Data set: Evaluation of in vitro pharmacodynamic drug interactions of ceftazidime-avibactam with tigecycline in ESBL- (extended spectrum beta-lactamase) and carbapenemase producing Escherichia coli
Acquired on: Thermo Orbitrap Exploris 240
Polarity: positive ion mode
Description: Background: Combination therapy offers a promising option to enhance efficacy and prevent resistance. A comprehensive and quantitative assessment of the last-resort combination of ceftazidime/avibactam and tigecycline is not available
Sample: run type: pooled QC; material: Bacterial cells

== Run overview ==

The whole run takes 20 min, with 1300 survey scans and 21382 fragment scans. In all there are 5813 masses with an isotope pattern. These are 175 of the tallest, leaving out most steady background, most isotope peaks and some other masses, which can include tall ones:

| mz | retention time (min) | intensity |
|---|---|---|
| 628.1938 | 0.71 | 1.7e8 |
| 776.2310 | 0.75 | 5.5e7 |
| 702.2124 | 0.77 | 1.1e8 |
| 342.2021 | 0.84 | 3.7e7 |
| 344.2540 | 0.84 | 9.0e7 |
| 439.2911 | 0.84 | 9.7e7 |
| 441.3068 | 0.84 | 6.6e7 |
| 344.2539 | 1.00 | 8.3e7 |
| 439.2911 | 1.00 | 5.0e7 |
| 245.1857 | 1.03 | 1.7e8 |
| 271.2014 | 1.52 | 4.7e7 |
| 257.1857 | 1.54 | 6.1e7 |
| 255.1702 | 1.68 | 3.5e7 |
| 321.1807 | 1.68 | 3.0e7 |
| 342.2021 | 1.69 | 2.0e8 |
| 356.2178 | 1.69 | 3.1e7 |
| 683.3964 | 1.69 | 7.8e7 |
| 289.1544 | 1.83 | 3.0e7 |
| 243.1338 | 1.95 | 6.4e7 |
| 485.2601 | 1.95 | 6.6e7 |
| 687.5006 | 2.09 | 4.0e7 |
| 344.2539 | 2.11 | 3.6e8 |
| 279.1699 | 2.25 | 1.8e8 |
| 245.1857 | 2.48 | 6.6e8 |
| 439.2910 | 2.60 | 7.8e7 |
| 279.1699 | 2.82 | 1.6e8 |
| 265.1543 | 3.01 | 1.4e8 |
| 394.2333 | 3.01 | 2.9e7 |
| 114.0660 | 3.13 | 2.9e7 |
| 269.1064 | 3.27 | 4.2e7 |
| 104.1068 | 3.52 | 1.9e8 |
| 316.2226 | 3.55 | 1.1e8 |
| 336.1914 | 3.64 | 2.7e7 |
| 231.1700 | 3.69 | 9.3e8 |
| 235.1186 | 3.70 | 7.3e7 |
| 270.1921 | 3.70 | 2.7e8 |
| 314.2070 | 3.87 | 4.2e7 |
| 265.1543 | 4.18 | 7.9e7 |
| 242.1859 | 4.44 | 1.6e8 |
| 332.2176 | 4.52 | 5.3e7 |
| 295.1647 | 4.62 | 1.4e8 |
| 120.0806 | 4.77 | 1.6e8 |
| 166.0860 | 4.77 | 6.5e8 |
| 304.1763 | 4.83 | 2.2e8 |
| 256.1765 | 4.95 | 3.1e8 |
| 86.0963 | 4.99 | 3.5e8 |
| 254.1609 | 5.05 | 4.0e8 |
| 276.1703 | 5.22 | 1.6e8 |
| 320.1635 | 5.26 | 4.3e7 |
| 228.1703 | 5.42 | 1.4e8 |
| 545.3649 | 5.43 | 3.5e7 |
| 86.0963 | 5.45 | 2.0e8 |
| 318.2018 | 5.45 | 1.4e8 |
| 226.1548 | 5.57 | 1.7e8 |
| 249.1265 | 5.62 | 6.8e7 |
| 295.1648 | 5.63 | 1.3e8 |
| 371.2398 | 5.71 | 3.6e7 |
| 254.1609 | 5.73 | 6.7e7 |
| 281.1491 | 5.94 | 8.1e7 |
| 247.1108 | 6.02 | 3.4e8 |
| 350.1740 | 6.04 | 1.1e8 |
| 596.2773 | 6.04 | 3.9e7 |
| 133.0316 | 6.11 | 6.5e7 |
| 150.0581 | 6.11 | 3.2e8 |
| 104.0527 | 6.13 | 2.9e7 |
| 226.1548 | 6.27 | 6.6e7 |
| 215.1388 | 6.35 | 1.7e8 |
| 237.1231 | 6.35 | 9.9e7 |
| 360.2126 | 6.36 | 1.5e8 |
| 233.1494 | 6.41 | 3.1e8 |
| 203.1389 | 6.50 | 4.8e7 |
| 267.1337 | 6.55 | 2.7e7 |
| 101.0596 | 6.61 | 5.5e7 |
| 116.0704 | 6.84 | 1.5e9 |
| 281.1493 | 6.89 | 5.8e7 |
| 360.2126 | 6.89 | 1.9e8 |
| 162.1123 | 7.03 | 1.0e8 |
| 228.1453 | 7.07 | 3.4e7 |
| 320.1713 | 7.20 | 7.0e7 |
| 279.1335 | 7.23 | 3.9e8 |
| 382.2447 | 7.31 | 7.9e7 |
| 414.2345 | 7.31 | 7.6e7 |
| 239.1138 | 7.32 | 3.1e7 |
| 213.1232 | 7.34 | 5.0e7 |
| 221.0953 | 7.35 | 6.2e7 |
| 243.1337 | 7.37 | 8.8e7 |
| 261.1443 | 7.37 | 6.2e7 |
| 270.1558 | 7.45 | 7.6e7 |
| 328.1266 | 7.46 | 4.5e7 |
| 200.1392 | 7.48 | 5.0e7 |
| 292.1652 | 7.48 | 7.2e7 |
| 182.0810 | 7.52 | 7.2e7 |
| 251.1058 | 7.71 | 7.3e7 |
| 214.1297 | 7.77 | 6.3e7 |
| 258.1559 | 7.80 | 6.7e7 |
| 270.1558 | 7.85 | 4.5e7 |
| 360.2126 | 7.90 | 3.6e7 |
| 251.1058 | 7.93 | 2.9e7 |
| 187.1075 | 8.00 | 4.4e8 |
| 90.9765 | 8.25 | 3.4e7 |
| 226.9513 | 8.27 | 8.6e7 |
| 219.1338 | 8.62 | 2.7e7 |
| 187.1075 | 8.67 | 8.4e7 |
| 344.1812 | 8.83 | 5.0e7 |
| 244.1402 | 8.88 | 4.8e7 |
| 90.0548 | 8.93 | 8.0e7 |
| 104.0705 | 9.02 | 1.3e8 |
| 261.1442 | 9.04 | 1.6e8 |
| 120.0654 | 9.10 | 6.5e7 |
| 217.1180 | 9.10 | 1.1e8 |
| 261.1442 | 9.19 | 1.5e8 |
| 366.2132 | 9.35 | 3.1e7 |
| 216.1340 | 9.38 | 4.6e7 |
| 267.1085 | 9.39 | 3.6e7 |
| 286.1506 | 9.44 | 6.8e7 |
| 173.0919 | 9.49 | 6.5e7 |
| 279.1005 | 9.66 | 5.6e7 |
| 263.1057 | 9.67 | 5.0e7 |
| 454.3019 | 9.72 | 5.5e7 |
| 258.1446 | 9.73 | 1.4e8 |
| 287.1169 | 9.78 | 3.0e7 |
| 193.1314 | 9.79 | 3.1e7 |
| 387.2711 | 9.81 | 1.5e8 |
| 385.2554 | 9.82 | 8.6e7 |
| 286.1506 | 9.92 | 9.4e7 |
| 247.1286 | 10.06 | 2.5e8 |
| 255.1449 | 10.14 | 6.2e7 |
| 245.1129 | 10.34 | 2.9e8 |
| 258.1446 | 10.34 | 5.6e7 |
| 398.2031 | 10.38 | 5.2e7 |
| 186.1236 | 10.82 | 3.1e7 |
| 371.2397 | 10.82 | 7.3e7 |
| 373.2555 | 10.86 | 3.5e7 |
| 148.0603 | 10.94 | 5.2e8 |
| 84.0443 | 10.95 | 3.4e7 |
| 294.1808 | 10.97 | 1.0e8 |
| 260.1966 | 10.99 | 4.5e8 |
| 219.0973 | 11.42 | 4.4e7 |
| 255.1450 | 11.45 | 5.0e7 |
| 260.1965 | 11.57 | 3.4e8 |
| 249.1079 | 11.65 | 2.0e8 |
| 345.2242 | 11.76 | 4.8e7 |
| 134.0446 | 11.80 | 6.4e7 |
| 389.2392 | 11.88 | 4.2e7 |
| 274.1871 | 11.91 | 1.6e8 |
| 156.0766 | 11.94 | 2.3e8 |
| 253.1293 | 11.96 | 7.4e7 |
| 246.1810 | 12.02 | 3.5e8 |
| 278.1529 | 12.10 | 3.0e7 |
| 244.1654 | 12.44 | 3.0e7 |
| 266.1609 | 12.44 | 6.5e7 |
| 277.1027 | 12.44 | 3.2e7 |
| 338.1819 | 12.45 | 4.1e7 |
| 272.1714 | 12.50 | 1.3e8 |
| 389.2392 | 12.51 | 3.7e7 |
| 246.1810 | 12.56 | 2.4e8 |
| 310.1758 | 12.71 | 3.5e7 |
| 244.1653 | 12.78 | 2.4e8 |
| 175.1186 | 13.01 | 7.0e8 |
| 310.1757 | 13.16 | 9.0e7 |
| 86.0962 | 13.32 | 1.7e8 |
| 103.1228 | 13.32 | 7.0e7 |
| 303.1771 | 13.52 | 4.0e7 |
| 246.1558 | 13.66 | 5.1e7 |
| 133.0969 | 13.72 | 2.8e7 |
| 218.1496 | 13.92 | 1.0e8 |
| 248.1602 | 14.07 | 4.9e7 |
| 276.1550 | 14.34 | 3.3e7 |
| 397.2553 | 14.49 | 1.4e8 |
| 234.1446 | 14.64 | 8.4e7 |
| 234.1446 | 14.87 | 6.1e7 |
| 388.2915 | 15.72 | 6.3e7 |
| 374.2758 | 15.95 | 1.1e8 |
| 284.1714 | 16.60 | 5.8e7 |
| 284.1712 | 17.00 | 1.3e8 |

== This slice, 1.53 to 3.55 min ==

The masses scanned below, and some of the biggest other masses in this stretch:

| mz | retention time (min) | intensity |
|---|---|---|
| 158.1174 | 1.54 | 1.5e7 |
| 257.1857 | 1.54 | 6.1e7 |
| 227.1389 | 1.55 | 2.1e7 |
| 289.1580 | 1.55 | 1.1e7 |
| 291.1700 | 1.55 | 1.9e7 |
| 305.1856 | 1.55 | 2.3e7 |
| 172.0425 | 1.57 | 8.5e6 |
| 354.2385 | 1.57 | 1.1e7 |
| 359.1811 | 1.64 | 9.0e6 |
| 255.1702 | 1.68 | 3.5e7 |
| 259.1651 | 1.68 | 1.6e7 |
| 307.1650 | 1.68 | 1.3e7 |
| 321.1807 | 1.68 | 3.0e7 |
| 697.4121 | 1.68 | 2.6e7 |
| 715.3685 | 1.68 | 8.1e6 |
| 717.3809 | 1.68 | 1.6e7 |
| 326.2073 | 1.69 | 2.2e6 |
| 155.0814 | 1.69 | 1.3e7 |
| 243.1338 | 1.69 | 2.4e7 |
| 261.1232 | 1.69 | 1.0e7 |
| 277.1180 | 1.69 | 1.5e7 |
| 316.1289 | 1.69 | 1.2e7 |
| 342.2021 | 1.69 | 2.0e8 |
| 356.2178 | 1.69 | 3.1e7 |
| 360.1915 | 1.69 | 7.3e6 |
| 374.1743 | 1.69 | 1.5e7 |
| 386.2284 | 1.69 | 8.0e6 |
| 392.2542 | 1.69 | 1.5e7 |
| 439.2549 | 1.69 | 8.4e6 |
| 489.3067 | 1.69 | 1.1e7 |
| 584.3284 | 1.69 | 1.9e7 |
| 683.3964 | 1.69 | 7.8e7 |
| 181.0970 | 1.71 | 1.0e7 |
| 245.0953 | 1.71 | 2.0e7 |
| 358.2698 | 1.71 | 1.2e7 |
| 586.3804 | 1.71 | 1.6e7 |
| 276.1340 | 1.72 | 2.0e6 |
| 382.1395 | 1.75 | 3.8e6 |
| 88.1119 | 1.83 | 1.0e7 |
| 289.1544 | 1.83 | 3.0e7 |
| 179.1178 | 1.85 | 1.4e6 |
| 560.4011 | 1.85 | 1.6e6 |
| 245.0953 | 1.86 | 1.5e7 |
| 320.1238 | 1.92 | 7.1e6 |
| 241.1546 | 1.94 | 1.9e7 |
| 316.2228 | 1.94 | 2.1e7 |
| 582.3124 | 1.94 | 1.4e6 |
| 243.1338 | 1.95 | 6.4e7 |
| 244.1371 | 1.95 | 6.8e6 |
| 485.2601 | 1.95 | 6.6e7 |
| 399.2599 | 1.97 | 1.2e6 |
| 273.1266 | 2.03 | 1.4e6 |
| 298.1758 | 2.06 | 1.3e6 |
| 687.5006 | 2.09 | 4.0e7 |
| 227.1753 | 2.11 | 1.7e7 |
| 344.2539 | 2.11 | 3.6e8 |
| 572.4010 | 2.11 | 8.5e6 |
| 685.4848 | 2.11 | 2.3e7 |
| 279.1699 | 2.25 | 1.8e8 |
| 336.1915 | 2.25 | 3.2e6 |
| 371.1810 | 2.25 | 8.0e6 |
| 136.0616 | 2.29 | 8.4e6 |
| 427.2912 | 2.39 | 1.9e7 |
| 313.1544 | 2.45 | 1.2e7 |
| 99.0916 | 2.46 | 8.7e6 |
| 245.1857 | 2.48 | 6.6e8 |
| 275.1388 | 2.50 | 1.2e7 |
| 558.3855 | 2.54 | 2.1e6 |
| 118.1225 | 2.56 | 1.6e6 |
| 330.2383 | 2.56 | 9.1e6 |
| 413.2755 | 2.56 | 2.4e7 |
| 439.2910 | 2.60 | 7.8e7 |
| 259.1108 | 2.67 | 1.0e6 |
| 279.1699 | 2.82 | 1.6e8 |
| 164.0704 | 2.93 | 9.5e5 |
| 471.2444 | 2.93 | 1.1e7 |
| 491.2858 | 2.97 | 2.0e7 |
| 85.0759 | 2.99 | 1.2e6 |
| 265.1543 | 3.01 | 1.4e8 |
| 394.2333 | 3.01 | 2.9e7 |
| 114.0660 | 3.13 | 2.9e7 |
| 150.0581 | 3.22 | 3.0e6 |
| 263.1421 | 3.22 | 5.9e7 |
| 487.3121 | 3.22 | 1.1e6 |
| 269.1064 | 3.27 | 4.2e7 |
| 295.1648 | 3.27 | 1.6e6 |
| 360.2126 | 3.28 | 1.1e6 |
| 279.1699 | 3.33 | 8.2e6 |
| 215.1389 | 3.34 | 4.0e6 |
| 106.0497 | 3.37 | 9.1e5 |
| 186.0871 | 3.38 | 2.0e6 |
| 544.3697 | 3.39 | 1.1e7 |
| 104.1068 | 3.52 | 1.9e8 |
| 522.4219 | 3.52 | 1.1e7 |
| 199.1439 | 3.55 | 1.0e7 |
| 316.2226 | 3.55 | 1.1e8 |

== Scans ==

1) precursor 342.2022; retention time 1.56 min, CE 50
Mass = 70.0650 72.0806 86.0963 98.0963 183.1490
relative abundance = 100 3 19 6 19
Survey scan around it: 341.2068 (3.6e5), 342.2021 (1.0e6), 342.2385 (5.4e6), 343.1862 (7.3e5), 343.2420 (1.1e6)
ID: Ion C16H28N3O5+, likely [M+H]+ of C16H27N3O5; structure open.
Peak formulas, by exact mass: 183.1490 C10H19N2O+; 98.0963 C6H12N+; 86.0963 C5H12N+; 70.0650 C4H8N+

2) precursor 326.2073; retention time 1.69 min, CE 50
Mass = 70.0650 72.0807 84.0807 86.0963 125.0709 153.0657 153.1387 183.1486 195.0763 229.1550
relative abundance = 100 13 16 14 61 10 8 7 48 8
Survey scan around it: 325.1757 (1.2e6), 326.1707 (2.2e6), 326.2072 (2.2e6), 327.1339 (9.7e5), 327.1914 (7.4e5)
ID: Ion C16H28N3O4+, likely [M+H]+ of C16H27N3O4; structure open.
Peak formulas, by exact mass: 229.1550 C11H21N2O3+ (loss of C5H7NO); 195.0763 C9H11N2O3+; 183.1486 C10H19N2O+; 153.1387 C9H17N2+; 153.0657 C7H9N2O2+; 125.0709 C6H9N2O+; 86.0963 C5H12N+; 84.0807 C5H10N+; 72.0807 C4H10N+; 70.0650 C4H8N+

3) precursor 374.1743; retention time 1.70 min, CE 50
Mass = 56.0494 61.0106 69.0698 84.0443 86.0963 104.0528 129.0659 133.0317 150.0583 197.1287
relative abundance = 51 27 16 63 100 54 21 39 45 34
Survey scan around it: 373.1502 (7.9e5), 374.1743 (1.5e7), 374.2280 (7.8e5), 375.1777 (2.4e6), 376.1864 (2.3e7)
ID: Ion formula C16H28N3O5S+; adduct and structure open.
Peak formulas, by exact mass: 197.1287 C10H17N2O2+; 150.0583 C5H12NO2S+; 133.0317 C5H9O2S+; 129.0659 C5H9N2O2+; 104.0528 C4H10NS+; 86.0963 C5H12N+; 84.0443 C4H6NO+; 69.0698 C5H9+; 61.0106 C2H5S+; 56.0494 C3H6N+

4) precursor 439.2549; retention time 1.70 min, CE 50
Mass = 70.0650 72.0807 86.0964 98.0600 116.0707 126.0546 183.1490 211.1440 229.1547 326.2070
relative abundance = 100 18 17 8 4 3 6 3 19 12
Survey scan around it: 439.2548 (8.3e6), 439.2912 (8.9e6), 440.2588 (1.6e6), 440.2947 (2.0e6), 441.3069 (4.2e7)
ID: Ion C21H35N4O6+, likely [M+H]+ of C21H34N4O6; structure open.
Peak formulas, by exact mass: 326.2070 C16H28N3O4+; 229.1547 C11H21N2O3+; 183.1490 C10H19N2O+; 98.0600 C5H8NO+; 86.0964 C5H12N+; 72.0807 C4H10N+; 70.0650 C4H8N+

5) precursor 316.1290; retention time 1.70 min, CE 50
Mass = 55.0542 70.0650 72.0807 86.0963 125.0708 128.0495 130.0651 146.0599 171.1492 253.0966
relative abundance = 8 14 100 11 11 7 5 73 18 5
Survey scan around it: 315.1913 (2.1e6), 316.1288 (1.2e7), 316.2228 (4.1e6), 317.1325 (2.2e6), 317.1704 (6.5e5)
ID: Best ion formula, uncertain: C16H18N3O4+.
Peak formulas, by exact mass: 253.0966 C15H13N2O2+ (loss of CH5NO2); 146.0599 C9H8NO+; 130.0651 C9H8N+; 128.0495 C9H6N+; 125.0708 C6H9N2O+; 86.0963 C5H12N+; 72.0807 C4H10N+; 70.0650 C4H8N+; 55.0542 C4H7+
Chance of each structure for C16H17N3O4 [M+H]+: Asperochramide D, O=C1NC(CC2(O)C(=O)Nc3ccccc32)C(=O)N2CCCC12 (0.19); other (0.81)

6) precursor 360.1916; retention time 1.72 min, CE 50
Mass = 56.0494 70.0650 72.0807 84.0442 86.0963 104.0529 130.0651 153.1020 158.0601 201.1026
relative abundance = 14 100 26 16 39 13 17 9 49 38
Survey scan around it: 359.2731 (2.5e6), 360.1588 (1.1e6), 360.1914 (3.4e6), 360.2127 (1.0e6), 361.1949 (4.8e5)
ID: Ion C19H26N3O4+, likely [M+H]+ of C19H25N3O4; structure open.
Peak formulas, by exact mass: 201.1026 C12H13N2O+; 158.0601 C10H8NO+; 153.1020 C8H13N2O+; 130.0651 C9H8N+; 86.0963 C5H12N+; 84.0442 C4H6NO+; 72.0807 C4H10N+; 70.0650 C4H8N+; 56.0494 C3H6N+

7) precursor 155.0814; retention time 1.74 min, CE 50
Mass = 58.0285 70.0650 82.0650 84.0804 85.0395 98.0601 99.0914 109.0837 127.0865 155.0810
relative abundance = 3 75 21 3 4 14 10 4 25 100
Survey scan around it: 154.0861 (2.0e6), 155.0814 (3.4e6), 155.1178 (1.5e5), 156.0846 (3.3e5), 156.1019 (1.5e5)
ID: [M+H]+ of C7H10N2O2: Cyclo-prolylglycine, O=C1NCC(=O)N2CCCC12, or an isomer much like it.
Peak formulas, by exact mass: 155.0810 C7H11N2O2+ (precursor); 127.0865 C6H11N2O+ (loss of CO); 99.0914 C5H11N2+ (loss of C2O2); 98.0601 C5H8NO+ (loss of C2H3NO); 85.0395 C3H5N2O+ (loss of C4H6O); 82.0650 C5H8N+ (loss of C2H3NO2); 70.0650 C4H8N+ (loss of C3H3NO2); 58.0285 C2H4NO+ (loss of C5H7NO)

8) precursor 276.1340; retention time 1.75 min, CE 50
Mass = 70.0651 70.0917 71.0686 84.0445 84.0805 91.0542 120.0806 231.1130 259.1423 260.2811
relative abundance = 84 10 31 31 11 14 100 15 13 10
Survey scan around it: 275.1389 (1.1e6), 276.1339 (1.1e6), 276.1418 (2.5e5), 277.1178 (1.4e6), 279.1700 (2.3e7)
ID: Best ion formula, uncertain: C14H18N3O3+. Likely class: Carboxylic acids and derivatives.
Peak formulas, by exact mass: 231.1130 C13H15N2O2+ (loss of CH3NO); 120.0806 C8H10N+; 91.0542 C7H7+; 84.0805 C5H10N+; 84.0445 C4H6NO+; 70.0651 C4H8N+

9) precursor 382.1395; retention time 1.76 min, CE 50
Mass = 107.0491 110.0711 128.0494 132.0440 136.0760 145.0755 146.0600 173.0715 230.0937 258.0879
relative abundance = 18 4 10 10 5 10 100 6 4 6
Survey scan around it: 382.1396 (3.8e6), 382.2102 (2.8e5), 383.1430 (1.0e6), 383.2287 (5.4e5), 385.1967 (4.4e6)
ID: Ion C20H20N3O5+, likely [M+H]+ of C20H19N3O5; structure open.
Peak formulas, by exact mass: 258.0879 C13H12N3O3+; 173.0715 C10H9N2O+; 146.0600 C9H8NO+; 145.0755 C9H9N2+; 136.0760 C8H10NO+; 132.0440 C8H6NO+; 128.0494 C9H6N+; 110.0711 C5H8N3+; 107.0491 C7H7O+
Chance of each structure for C20H19N3O5 [M+H]+: O=C1NC(Cc2ccc(O)cc2)C(=O)N2OC3Nc4ccccc4C3(O)CC12 (in silico) (0.09); O=C1NC(CC2(O)C(=O)Nc3ccccc32)C(=O)NC1Cc1ccc(O)cc1 (in silico) (0.03); other (0.88)

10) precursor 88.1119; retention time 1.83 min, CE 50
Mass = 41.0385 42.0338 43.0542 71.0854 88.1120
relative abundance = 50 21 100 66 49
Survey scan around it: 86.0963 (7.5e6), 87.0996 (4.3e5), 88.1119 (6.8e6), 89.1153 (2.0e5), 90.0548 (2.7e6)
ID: Ion formula C5H14N+; adduct and structure open.
Peak formulas, by exact mass: 88.1120 C5H14N+ (precursor); 71.0854 C5H11+ (loss of NH3); 43.0542 C3H7+ (loss of C2H7N); 41.0385 C3H5+

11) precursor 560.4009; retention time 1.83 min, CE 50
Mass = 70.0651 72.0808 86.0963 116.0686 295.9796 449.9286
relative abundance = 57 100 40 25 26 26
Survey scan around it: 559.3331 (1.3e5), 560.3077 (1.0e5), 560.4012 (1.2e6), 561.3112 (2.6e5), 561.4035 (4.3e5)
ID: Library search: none. No formula scored well. By mass alone: 86.0963 C5H12N+, 72.0808 C4H10N+, 70.0651 C4H8N+.

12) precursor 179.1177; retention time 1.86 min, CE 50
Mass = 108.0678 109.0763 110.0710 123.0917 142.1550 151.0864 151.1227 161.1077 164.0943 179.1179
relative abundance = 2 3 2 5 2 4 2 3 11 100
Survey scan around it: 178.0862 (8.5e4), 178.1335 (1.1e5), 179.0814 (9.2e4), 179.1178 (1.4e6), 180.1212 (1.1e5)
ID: Ion formula C10H15N2O+; adduct and structure open.
Peak formulas, by exact mass: 179.1179 C10H15N2O+ (precursor); 164.0943 C9H12N2O+•; 161.1077 C10H13N2+ (loss of H2O); 151.1227 C9H15N2+ (loss of CO); 151.0864 C8H11N2O+ (loss of C2H4); 123.0917 C7H11N2+ (loss of C3H4O); 109.0763 C6H9N2+ (loss of C4H6O); 108.0678 C6H8N2+•

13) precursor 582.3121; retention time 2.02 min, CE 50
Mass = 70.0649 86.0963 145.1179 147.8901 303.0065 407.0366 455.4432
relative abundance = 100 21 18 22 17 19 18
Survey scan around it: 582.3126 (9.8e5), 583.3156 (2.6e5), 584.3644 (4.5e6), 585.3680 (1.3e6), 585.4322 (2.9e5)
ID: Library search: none. Candidate ion formulas, none certain: C26H48NO13+, score 0.22. By mass alone: 86.0963 C5H12N+, 70.0649 C4H8N+.

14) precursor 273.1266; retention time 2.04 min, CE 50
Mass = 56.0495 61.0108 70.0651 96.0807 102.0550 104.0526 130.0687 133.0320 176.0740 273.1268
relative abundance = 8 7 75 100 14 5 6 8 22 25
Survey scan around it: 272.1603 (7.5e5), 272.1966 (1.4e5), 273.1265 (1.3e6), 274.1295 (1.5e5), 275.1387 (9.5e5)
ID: Best ion formula, uncertain: C12H21N2O3S+.
Peak formulas, by exact mass: 273.1268 C12H21N2O3S+ (precursor); 176.0740 C7H14NO2S+ (loss of C5H7NO); 133.0320 C5H9O2S+; 130.0687 C6H12NS+; 104.0526 C4H10NS+; 102.0550 C4H8NO2+; 96.0807 C6H10N+; 70.0651 C4H8N+; 61.0108 C2H5S+; 56.0495 C3H6N+

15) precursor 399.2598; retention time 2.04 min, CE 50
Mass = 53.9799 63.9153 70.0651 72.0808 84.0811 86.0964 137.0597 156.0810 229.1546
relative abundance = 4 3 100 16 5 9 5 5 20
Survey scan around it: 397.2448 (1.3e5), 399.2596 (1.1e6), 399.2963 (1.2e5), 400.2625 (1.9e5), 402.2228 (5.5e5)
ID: Ion C19H35N4O5+, likely [M+H]+ of C19H34N4O5; structure open.
Peak formulas, by exact mass: 229.1546 C11H21N2O3+; 156.0810 C11H10N+; 137.0597 C8H9O2+; 86.0964 C5H12N+; 84.0811 C5H10N+; 72.0808 C4H10N+; 70.0651 C4H8N+
Chance of each structure for C19H34N4O5 [M+H]+: CCC(C)C(NC(=O)C1CCCN1C(=O)C(NC(=O)C(C)N)C(C)C)C(=O)O (0.18); CC(C)CC(NC(=O)C1CCCN1C(=O)C(NC(=O)C(C)N)C(C)C)C(=O)O (in silico) (0.04); other (0.78)

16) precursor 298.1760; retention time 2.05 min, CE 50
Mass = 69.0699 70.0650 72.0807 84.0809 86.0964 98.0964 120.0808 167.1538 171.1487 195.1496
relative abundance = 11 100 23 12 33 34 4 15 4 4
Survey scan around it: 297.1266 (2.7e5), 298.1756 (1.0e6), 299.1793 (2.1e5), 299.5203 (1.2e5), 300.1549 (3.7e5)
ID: Ion C14H24N3O4+, likely [M+H]+ of C14H23N3O4; structure open.
Peak formulas, by exact mass: 195.1496 C11H19N2O+; 171.1487 C9H19N2O+; 167.1538 C10H19N2+; 120.0808 C8H10N+; 98.0964 C6H12N+; 86.0964 C5H12N+; 84.0809 C5H10N+; 72.0807 C4H10N+; 70.0650 C4H8N+; 69.0699 C5H9+

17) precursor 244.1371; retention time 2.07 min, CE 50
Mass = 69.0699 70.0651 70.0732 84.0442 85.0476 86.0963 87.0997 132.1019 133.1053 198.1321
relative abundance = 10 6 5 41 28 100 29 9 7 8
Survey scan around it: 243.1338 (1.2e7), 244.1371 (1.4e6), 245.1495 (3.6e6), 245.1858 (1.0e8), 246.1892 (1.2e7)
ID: Ion formula C11H19N2O4+; adduct and structure open. The selected precursor is its M+1 isotope peak.

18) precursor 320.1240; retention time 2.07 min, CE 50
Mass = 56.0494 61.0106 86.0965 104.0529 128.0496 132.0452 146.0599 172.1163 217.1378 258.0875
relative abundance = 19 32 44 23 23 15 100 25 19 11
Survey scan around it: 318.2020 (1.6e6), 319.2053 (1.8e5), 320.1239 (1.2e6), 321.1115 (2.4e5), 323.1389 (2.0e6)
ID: Ion C15H18N3O5+, likely [M+H]+ of C15H17N3O5; structure open. This scan alone may not settle the call.
Peak formulas, by exact mass: 258.0875 C13H12N3O3+ (loss of C2H6O2); 146.0599 C9H8NO+; 132.0452 C8H6NO+; 128.0496 C9H6N+; 86.0965 C5H12N+; 56.0494 C3H6N+

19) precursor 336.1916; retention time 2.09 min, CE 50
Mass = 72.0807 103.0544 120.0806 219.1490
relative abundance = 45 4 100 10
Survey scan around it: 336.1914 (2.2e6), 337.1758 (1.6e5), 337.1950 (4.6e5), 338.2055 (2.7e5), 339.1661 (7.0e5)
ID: Ion C17H26N3O4+, likely [M+H]+ of C17H25N3O4; structure open.
Peak formulas, by exact mass: 219.1490 C13H19N2O+; 120.0806 C8H10N+; 72.0807 C4H10N+

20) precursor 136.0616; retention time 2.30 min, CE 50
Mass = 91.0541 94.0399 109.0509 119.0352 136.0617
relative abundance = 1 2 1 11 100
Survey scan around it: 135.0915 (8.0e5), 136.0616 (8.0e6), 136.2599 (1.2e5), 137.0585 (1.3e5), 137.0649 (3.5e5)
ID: Ion formula C5H6N5+; adduct and structure open. Likely class: Imidazopyrimidines.
Peak formulas, by exact mass: 136.0617 C5H6N5+ (precursor); 119.0352 C5H3N4+ (loss of NH3); 109.0509 C4H5N4+ (loss of HCN); 94.0399 C4H4N3+ (loss of CH2N2)

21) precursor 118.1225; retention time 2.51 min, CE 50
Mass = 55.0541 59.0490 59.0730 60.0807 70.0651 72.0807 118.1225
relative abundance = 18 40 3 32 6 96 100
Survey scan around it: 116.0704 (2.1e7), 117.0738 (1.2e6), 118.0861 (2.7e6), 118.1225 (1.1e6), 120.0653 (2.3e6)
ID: Ion formula C6H16NO+; adduct and structure open.
Peak formulas, by exact mass: 118.1225 C6H16NO+ (precursor); 72.0807 C4H10N+ (loss of C2H6O); 70.0651 C4H8N+; 60.0807 C3H10N+ (loss of C3H6O); 59.0490 C3H7O+ (loss of C3H9N); 55.0541 C4H7+

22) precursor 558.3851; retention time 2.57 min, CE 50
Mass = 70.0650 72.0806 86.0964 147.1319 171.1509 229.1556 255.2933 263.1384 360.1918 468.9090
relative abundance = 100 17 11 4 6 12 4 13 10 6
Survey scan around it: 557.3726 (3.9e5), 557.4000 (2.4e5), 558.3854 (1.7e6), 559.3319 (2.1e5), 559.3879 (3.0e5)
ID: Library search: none. No formula scored well. By mass alone: 86.0964 C5H12N+, 72.0806 C4H10N+, 70.0650 C4H8N+.

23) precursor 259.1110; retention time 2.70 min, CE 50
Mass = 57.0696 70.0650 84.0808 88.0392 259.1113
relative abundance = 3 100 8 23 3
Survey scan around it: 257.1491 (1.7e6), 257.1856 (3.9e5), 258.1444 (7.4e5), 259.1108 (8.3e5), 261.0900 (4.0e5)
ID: C11H19N2O3S+ fits the precursor's mass; [M+H]+ of C11H18N2O3S. Structure not assigned.
Peak formulas, by exact mass: 259.1113 C11H19N2O3S+ (precursor); 88.0392 C3H6NO2+; 84.0808 C5H10N+; 70.0650 C4H8N+

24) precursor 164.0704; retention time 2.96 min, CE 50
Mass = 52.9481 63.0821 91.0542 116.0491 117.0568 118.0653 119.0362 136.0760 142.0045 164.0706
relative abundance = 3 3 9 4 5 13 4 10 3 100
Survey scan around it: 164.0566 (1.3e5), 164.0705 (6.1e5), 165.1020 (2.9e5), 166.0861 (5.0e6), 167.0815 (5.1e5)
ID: Ion formula C9H10NO2+; adduct and structure open.
Peak formulas, by exact mass: 164.0706 C9H10NO2+ (precursor); 136.0760 C8H10NO+ (loss of CO); 119.0362 C7H5NO+•; 118.0653 C8H8N+ (loss of CH2O2); 117.0568 C8H7N+•; 116.0491 C8H6N+ (loss of CH4O2); 91.0542 C7H7+ (loss of C2H3NO2)

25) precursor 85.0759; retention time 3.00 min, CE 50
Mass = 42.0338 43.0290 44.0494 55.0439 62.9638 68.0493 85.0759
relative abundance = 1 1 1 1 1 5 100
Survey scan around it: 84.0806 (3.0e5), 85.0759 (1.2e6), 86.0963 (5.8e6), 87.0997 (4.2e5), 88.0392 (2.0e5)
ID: Ion C4H9N2+, likely [M+H]+ of C4H8N2; structure open.
Peak formulas, by exact mass: 85.0759 C4H9N2+ (precursor); 68.0493 C4H6N+ (loss of NH3); 44.0494 C2H6N+ (loss of C2H3N); 42.0338 C2H4N+ (loss of C2H5N)

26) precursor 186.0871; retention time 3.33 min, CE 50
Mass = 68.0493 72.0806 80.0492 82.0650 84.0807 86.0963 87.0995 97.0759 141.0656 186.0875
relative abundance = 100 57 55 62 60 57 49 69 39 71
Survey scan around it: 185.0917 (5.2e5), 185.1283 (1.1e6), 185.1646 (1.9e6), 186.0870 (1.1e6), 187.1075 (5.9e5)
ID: Ion formula C7H12N3O3+; adduct and structure open.
Peak formulas, by exact mass: 186.0875 C7H12N3O3+ (precursor); 141.0656 C6H9N2O2+ (loss of CH3NO); 97.0759 C5H9N2+ (loss of C2H3NO3); 86.0963 C5H12N+ (loss of C2N2O3); 84.0807 C5H10N+; 82.0650 C5H8N+; 80.0492 C5H6N+; 72.0806 C4H10N+; 68.0493 C4H6N+
Chance of each structure for C7H11N3O3 [M+H]+: 6-hydroxy-7-oxo-1,6-diazabicyclo[3.2.1]octane-2-carboxamide, NC(=O)C1CCC2CN1C(=O)N2O (0.19); O=NCC1CCC2CN1C(=O)N2O (0.06); 2-oxo-3-oxa-1,4-diazabicyclo[3.3.1]nonane-8-carboxamide, NC(=O)C1CCC2CN1C(=O)ON2 (0.05); other (0.70)

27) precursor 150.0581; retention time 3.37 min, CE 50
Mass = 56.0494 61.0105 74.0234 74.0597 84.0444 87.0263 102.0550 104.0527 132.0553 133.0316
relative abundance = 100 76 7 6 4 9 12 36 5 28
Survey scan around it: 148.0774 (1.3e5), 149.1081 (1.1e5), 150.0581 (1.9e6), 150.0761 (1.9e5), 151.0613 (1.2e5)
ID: Level 2: Methionine | C5H11NO2S | [M+H]+ | CSCCC(N)C(=O)O.
Peak formulas, by exact mass: 133.0316 C5H9O2S+ (loss of NH3); 104.0527 C4H10NS+ (loss of CH2O2); 102.0550 C4H8NO2+ (loss of CH4S); 87.0263 C4H7S+ (loss of CH5NO2); 84.0444 C4H6NO+; 74.0597 C3H8NO+ (loss of C2H4OS); 74.0234 C2H4NO2+ (loss of C3H8S); 61.0105 C2H5S+ (loss of C3H7NO2); 56.0494 C3H6N+ (loss of C2H6O2S)

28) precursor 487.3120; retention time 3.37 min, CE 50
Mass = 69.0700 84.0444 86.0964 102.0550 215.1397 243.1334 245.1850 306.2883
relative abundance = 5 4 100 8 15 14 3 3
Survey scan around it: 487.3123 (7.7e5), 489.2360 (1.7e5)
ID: Ion C23H43N4O7+, likely [M+H]+ of C23H42N4O7; structure open.
Peak formulas, by exact mass: 243.1334 C11H19N2O4+; 215.1397 C10H19N2O3+; 102.0550 C4H8NO2+; 86.0964 C5H12N+; 69.0700 C5H9+
Chance of each structure for C23H42N4O7 [M+H]+: CCC(C)C(N)C(=O)NC(CCC(=O)O)C(=O)NC(C(=O)NC(CC(C)C)C(=O)O)C(C)CC (in silico) (0.06); CCC(C)C(N)C(=O)NC(CCC(=O)O)C(=O)NC(C(=O)NC(C(=O)O)C(C)CC)C(C)CC (in silico) (0.05); other (0.89)

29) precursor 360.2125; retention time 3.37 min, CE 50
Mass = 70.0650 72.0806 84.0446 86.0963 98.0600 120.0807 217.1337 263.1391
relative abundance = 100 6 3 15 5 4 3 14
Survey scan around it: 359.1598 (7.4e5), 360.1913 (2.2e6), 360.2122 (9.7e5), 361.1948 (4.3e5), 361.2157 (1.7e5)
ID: Ion C16H30N3O6+, likely [M+H]+ of C16H29N3O6; structure open.
Peak formulas, by exact mass: 263.1391 C14H19N2O3+; 120.0807 C8H10N+; 98.0600 C5H8NO+; 86.0963 C5H12N+; 72.0806 C4H10N+; 70.0650 C4H8N+

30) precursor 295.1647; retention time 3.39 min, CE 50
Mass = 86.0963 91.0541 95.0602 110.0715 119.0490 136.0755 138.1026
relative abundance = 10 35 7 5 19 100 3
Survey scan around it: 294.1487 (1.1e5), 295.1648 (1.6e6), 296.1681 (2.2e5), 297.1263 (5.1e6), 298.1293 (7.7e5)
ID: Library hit: H-Tyr-Ile-OH; C15H22N2O4; [M+H]+; CCC(C)C(NC(=O)C(N)Cc1ccc(O)cc1)C(=O)O. Could also be H-Tyr-Leu-OH (CC(C)CC(NC(=O)C(N)Cc1ccc(O)cc1)C(=O)O).
Peak formulas, by exact mass: 136.0755 C8H10NO+; 119.0490 C8H7O+; 91.0541 C7H7+; 86.0963 C5H12N+

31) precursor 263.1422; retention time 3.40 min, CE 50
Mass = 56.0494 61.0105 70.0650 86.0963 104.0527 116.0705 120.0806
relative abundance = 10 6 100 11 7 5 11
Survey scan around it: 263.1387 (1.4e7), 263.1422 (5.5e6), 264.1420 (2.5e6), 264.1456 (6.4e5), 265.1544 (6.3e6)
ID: Ion C11H23N2O3S+, likely [M+H]+ of C11H22N2O3S; structure open.
Peak formulas, by exact mass: 120.0806 C8H10N+; 116.0705 C5H10NO2+; 104.0527 C4H10NS+; 86.0963 C5H12N+; 70.0650 C4H8N+; 61.0105 C2H5S+; 56.0494 C3H6N+
Chance of each structure for C11H22N2O3S [M+H]+: methionylisoleucine, CCC(C)C(NC(=O)C(N)CCSC)C(=O)O (0.42); other (0.58)

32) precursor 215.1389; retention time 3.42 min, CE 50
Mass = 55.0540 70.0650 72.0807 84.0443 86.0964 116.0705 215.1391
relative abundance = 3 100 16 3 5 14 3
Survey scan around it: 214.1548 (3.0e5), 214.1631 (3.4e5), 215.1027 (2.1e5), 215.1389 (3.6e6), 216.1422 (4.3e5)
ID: Neutral formula C10H18N2O3 ([M+H]+); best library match H-Pro-Val-OH, SMILES CC(C)C(NC(=O)C1CCCN1)C(=O)O.
Peak formulas, by exact mass: 215.1391 C10H19N2O3+ (precursor); 116.0705 C5H10NO2+ (piece *NC(C(=O)O)C(C)C); 86.0964 C5H12N+; 84.0443 C4H6NO+; 72.0807 C4H10N+ valine immonium; 70.0650 C4H8N+ pyrrolinium (proline/pyrrolidine immonium); 55.0540 C4H7+

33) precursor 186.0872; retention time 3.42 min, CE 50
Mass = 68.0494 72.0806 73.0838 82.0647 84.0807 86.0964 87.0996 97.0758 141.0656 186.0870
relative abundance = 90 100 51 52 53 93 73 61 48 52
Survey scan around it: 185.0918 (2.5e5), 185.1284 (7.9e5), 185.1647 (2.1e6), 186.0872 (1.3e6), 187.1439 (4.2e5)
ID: Best ion formula, uncertain: C7H12N3O3+.
Peak formulas, by exact mass: 186.0870 C7H12N3O3+ (precursor); 141.0656 C6H9N2O2+ (loss of CH3NO); 97.0758 C5H9N2+ (loss of C2H3NO3); 86.0964 C5H12N+ (loss of C2N2O3); 84.0807 C5H10N+; 82.0647 C5H8N+; 72.0806 C4H10N+; 68.0494 C4H6N+

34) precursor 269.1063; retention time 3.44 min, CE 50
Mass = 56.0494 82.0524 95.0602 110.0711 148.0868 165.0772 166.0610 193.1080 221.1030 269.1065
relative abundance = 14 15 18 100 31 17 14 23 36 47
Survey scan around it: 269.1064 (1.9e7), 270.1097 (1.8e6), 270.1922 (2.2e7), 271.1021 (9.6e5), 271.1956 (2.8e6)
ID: Ion C11H17N4O2S+, likely [M+H]+ of C11H16N4O2S; structure open.
Peak formulas, by exact mass: 269.1065 C11H17N4O2S+ (precursor); 221.1030 C10H13N4O2+ (loss of CH4S); 193.1080 C9H13N4O+ (loss of C2H4OS); 166.0610 C7H8N3O2+; 165.0772 C7H9N4O+; 148.0868 C8H10N3+; 110.0711 C5H8N3+; 95.0602 C5H7N2+; 56.0494 C3H6N+
Chance of each structure for C11H16N4O2S [M+H]+: CSCCC1NC(=O)C(Cc2cnc[nH]2)NC1=O (in silico) (0.17); other (0.83)

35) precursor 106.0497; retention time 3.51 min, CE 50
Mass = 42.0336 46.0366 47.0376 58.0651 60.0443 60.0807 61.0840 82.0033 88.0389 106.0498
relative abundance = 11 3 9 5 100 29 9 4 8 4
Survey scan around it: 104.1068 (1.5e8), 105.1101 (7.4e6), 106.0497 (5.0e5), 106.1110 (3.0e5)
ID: Tentatively SERINE, NC(CO)C(=O)O or a related isomer (C3H7NO3, [M+H]+).
Peak formulas, by exact mass: 106.0498 C3H8NO3+ (precursor); 88.0389 C3H6NO2+ (loss of H2O); 60.0443 C2H6NO+ (loss of CH2O2); 42.0336 C2H4N+ (loss of CH2O2 + H2O)
Chance of each structure for C3H7NO3 [M+H]+: SERINE, NC(CO)C(=O)O (0.41); other (0.59)

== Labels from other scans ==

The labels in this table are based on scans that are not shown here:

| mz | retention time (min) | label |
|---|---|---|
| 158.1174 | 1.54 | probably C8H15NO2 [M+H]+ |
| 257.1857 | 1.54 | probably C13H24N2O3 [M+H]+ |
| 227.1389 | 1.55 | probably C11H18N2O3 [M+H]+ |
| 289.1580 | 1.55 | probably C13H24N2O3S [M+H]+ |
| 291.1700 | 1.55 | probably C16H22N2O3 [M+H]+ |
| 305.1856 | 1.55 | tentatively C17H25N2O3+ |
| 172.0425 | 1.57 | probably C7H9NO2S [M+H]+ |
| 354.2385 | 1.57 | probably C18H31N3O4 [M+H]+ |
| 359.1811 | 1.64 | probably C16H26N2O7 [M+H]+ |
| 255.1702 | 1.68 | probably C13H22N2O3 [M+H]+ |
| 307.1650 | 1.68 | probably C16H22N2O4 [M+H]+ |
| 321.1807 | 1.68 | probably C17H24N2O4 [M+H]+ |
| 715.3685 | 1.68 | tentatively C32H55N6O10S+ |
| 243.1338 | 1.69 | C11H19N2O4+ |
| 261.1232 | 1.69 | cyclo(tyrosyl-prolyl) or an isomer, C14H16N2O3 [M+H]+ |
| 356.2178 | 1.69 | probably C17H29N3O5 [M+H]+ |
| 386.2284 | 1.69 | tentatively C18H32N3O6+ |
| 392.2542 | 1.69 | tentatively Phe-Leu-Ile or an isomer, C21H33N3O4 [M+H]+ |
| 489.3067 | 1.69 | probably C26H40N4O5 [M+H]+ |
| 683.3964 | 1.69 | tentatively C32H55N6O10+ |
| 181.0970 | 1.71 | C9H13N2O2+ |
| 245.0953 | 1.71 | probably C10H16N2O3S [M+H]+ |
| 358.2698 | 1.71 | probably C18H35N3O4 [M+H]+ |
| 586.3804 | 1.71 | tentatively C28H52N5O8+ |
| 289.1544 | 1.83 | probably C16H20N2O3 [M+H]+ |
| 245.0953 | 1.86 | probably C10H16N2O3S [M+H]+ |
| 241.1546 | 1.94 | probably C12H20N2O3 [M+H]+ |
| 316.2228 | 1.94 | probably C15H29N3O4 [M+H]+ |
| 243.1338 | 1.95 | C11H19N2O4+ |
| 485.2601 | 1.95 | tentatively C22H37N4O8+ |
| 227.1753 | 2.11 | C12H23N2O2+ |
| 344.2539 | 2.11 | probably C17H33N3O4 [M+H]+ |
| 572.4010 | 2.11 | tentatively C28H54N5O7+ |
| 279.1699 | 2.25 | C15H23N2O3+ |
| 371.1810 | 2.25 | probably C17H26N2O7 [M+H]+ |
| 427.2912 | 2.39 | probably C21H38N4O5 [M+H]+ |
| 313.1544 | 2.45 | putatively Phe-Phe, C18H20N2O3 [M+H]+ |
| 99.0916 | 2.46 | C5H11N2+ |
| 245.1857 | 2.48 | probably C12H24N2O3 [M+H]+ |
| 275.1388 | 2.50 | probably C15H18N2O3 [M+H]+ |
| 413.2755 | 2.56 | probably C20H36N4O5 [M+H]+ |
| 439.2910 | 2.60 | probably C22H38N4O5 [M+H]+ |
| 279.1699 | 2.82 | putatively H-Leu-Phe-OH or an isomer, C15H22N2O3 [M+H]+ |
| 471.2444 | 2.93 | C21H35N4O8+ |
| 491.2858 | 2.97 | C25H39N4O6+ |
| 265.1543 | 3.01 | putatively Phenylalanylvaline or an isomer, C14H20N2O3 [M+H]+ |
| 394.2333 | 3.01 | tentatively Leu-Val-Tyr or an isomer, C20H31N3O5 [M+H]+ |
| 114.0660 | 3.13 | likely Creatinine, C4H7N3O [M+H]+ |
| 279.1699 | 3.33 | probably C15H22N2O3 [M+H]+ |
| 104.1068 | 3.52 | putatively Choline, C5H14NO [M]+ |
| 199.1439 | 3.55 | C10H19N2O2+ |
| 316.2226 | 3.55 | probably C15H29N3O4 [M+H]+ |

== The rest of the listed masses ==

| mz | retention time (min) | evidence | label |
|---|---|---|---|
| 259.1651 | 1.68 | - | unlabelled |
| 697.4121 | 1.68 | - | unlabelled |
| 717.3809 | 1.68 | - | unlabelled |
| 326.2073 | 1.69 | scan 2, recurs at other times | probably C16H27N3O4 [M+H]+ (perhaps background, or a peak's tail) |
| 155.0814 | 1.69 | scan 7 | Cyclo-prolylglycine or an isomer, C7H10N2O2 [M+H]+ |
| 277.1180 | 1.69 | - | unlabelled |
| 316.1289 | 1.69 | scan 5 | tentatively C16H18N3O4+ |
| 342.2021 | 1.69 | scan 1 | probably C16H27N3O5 [M+H]+ |
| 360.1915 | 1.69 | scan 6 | probably C19H25N3O4 [M+H]+ |
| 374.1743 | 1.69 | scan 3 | C16H28N3O5S+ |
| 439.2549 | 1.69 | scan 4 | probably C21H34N4O6 [M+H]+ |
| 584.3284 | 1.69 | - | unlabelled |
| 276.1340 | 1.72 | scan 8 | tentatively C14H18N3O3+ |
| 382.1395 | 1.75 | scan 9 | probably C20H19N3O5 [M+H]+ |
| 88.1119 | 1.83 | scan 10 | C5H14N+ |
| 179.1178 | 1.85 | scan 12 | C10H15N2O+ |
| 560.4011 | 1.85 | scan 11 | unlabelled |
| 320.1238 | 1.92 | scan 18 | probably C15H17N3O5 [M+H]+ |
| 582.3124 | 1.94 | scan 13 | unlabelled |
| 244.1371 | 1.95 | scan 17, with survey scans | probably an isotope peak of 243.1338 |
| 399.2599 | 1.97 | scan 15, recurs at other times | probably C19H34N4O5 [M+H]+ (perhaps background, or a peak's tail) |
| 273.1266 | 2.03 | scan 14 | tentatively C12H21N2O3S+ |
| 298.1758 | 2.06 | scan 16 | probably C14H23N3O4 [M+H]+ |
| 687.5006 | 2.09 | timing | probably [2M+H]+ of the molecule that gives 344.2539 (C17H33N3O4) |
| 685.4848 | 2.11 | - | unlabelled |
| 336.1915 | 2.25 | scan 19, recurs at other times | probably C17H25N3O4 [M+H]+ (perhaps background, or a peak's tail) |
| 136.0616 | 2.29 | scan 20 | C5H6N5+ |
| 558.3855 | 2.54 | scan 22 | unlabelled |
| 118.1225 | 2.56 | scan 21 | C6H16NO+ |
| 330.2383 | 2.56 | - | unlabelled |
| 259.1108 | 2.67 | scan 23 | probably C11H18N2O3S [M+H]+ |
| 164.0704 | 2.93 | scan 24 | C9H10NO2+ |
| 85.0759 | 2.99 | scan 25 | probably C4H8N2 [M+H]+ |
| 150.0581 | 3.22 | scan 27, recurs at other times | putatively Methionine, C5H11NO2S [M+H]+ (perhaps background, or a peak's tail) |
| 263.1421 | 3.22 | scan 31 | probably C11H22N2O3S [M+H]+ |
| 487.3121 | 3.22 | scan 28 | probably C23H42N4O7 [M+H]+ |
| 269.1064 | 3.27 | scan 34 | probably C11H16N4O2S [M+H]+ |
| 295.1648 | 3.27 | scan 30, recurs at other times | putatively H-Tyr-Ile-OH or an isomer, C15H22N2O4 [M+H]+ (perhaps background, or a peak's tail) |
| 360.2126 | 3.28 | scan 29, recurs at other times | probably C16H29N3O6 [M+H]+ (perhaps background, or a peak's tail) |
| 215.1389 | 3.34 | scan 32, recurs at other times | putatively H-Pro-Val-OH, C10H18N2O3 [M+H]+ (perhaps background, or a peak's tail) |
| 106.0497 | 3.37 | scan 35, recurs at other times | tentatively SERINE or an isomer, C3H7NO3 [M+H]+ (perhaps background, or a peak's tail) |
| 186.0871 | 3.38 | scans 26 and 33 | C7H12N3O3+ |
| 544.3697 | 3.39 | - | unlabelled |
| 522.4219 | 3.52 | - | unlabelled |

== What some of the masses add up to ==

- At 2.11 min, 2 masses probably come from one molecule, C17H33N3O4: 344.2539 [M+H]+ and 687.5006 [2M+H]+.